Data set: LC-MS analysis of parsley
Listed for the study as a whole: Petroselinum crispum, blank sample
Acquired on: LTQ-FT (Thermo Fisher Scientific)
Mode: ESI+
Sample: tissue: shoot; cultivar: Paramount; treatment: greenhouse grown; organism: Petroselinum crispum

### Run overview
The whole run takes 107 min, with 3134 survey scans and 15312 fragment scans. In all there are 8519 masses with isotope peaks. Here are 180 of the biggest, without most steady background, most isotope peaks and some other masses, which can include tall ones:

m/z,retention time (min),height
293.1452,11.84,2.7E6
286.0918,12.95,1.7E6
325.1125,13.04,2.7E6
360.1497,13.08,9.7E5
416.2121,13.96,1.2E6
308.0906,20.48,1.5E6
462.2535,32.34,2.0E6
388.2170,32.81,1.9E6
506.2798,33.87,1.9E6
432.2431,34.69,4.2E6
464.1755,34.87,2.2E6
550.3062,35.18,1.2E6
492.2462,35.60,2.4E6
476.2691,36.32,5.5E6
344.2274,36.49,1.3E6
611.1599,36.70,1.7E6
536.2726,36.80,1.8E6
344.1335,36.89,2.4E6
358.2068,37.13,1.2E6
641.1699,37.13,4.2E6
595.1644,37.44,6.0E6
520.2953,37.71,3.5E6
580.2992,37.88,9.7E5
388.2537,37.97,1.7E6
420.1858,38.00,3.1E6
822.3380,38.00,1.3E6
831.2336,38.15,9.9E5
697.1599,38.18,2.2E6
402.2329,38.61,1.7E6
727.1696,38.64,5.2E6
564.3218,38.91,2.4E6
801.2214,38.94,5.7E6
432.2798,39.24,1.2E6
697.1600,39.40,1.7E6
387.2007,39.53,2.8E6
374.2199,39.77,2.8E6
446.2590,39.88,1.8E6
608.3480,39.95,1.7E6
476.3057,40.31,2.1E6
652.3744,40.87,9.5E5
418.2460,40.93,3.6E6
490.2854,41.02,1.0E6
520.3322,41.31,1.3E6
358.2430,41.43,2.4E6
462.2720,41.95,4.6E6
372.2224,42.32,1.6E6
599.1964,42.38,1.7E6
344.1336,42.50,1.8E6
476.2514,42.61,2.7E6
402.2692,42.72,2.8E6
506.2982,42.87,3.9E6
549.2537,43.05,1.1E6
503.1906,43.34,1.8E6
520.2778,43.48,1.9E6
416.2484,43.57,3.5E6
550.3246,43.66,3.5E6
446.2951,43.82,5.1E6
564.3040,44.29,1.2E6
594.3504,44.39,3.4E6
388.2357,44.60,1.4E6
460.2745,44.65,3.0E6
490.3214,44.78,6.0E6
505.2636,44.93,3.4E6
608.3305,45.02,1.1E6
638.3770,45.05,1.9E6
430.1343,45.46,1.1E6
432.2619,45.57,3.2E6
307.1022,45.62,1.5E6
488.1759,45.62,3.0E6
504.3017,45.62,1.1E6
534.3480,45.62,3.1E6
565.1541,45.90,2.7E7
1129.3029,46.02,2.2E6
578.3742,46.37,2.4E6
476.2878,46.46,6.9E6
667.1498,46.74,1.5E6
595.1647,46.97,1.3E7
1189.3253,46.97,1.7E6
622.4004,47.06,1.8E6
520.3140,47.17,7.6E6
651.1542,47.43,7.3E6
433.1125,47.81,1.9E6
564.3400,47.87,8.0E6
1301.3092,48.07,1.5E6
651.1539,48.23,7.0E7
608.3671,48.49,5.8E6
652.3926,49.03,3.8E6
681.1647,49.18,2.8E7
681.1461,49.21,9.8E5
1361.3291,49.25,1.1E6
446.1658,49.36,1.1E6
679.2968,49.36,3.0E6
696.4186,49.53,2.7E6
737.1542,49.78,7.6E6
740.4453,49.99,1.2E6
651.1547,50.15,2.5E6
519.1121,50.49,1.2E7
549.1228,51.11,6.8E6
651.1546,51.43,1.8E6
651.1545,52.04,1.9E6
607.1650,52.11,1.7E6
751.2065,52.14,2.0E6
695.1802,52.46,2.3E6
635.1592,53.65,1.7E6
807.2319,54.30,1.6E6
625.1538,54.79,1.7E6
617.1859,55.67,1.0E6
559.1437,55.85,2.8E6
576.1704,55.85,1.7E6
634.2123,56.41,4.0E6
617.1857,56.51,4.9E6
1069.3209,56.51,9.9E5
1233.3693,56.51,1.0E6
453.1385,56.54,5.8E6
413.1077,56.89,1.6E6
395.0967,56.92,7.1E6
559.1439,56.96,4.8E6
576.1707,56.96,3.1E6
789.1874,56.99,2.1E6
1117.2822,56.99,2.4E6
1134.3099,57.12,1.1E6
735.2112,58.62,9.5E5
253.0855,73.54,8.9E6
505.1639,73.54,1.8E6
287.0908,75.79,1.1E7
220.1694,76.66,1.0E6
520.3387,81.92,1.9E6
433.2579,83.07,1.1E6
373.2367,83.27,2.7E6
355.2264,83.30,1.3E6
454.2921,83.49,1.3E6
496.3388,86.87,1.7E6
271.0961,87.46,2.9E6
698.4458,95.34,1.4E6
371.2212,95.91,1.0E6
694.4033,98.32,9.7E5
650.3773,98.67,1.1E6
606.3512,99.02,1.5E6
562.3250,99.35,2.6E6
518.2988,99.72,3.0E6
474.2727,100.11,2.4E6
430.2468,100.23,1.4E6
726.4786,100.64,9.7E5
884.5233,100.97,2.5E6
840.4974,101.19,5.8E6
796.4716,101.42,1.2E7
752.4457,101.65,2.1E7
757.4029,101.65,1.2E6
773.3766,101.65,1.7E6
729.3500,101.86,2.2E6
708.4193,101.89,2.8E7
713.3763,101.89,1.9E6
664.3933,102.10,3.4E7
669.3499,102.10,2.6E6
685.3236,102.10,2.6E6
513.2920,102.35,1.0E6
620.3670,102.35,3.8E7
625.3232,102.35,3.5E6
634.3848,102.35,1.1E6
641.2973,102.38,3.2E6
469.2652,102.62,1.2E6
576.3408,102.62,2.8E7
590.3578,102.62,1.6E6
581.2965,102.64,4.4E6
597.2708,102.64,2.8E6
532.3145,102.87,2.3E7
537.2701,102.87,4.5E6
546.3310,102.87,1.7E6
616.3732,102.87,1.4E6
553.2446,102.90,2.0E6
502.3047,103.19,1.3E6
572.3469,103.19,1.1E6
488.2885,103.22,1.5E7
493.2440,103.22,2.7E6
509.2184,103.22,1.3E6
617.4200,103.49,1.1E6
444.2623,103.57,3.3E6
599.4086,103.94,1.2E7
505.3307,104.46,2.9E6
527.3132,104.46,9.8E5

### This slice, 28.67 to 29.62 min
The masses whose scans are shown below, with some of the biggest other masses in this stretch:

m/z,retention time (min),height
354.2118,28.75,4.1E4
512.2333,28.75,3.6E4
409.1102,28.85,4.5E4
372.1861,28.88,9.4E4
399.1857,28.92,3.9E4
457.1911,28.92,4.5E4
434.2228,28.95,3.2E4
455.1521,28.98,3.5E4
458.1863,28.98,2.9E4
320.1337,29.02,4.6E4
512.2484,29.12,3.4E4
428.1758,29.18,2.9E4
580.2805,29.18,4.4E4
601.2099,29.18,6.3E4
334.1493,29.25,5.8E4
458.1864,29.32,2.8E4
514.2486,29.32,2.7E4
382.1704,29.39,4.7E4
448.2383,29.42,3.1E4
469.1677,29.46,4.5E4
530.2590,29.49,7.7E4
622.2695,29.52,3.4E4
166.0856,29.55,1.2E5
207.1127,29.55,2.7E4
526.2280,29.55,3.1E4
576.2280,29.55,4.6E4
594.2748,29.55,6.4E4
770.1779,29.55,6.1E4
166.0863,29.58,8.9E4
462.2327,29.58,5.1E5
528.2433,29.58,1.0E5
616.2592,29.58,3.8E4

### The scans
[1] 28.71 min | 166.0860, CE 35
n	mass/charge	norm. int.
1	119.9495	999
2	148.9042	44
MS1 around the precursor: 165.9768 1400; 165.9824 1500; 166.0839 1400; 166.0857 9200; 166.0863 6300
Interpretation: Ion formula C9H12NO2+; adduct and structure open. A better scan would help confirm this. Much of the strong signal is not assigned to this ion. The spectrum may be mixed.

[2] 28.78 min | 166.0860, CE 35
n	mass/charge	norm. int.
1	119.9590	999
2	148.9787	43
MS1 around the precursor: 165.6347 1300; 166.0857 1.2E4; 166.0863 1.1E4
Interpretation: Ion formula probably C9H12NO2+. A better scan would help confirm this. Much of the strong signal is not assigned to this ion.

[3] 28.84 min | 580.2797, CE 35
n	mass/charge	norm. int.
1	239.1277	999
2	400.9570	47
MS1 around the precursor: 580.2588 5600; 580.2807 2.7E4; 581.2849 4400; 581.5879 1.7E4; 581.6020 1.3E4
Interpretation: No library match. Formula candidates: C28H48KNO7P+ 0.48.

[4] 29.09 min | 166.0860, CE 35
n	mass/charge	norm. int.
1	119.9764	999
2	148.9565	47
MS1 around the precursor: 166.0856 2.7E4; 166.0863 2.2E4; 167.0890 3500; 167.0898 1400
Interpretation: Ion formula probably C9H12NO2+. A better scan would help confirm this. Much of the strong signal is not assigned to this ion. The spectrum may be mixed.

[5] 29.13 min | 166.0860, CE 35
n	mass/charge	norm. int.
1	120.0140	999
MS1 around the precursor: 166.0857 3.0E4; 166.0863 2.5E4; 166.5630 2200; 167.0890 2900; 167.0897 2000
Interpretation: Ion formula probably C9H12NO2+. Much of the strong signal is not assigned to this ion.

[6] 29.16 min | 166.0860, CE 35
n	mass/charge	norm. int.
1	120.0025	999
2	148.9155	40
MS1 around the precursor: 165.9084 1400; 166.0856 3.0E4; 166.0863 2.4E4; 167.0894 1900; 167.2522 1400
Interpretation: Ion formula probably C9H12NO2+. A better scan would help confirm this. Much of the strong signal is not assigned to this ion. The spectrum may be mixed.

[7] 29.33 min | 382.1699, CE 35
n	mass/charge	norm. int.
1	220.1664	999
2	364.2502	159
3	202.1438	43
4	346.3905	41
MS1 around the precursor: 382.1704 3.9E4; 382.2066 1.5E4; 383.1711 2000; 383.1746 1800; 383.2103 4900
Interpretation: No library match. Formula candidates: C15H28NO10+ 0.39.

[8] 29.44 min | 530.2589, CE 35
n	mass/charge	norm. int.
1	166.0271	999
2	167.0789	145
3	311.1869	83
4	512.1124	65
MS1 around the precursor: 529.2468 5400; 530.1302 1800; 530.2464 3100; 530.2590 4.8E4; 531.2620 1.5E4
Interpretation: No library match. No confident formula.

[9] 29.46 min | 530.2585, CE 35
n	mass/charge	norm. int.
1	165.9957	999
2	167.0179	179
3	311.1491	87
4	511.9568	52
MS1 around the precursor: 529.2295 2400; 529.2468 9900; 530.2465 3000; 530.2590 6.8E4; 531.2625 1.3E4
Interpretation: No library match. No confident formula.

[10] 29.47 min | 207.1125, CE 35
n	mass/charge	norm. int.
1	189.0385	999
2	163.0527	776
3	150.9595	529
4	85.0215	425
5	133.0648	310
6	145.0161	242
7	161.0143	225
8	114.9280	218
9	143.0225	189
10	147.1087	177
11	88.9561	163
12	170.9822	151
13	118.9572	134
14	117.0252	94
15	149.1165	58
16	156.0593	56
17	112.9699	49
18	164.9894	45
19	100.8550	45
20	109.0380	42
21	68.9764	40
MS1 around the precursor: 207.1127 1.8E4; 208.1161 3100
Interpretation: Ion formula probably C11H15N2O2+. Another ion of the same compound would help confirm this. Much of the strong signal is not assigned to this ion.

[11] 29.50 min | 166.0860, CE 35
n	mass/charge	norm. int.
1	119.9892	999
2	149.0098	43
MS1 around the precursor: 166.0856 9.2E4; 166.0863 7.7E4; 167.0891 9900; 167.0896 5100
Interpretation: Ion formula probably C9H12NO2+. A better scan would help confirm this. Much of the strong signal is not assigned to this ion.

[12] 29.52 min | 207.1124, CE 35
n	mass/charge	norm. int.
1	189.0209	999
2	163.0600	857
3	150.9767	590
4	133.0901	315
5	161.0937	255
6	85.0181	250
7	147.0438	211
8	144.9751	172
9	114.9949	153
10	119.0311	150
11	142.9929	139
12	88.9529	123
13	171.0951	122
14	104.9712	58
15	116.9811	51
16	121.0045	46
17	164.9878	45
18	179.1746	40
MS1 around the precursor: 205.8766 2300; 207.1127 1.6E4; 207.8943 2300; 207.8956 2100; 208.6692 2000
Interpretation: Ion formula probably C11H15N2O2+. Another ion of the same compound would help confirm this. Much of the strong signal is not assigned to this ion.

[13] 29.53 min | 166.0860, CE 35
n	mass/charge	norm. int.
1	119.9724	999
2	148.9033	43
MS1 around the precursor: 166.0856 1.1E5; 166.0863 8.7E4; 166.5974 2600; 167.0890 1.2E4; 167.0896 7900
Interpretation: Ion formula probably C9H12NO2+. A better scan would help confirm this. Much of the strong signal is not assigned to this ion. The spectrum may be mixed.

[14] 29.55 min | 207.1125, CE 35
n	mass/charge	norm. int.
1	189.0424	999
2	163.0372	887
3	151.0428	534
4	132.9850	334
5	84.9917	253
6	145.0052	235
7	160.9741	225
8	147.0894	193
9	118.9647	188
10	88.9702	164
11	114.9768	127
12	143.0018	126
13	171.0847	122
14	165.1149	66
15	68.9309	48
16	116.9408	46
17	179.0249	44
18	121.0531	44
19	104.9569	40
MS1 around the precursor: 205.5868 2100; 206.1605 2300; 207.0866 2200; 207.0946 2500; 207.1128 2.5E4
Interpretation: Ion formula probably C11H15N2O2+. Another ion of the same compound would help confirm this. Much of the strong signal is not assigned to this ion.

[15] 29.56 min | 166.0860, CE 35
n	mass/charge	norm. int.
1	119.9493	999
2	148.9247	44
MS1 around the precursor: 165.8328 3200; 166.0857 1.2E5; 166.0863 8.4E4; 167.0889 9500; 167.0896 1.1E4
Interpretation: Ion formula probably C9H12NO2+. Much of the strong signal is not assigned to this ion.

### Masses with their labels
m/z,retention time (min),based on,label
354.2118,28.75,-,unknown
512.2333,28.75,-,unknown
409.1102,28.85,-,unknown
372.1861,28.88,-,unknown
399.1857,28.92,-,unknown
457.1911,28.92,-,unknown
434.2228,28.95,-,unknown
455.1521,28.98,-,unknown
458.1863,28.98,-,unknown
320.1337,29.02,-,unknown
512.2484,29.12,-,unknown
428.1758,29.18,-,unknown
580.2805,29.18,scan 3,unknown
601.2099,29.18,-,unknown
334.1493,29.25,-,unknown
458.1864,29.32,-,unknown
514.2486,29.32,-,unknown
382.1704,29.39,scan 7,unknown
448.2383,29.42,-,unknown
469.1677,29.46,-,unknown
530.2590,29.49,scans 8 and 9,unknown
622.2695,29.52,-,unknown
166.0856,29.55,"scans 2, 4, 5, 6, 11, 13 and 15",tentatively C9H12NO2+ (the spectrum may be mixed)
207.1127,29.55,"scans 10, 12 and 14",tentatively C11H15N2O2+ (the spectrum may be mixed)
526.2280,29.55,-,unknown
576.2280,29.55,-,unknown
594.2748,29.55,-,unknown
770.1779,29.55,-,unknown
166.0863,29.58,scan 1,probably C9H12NO2+ (the spectrum may be mixed)
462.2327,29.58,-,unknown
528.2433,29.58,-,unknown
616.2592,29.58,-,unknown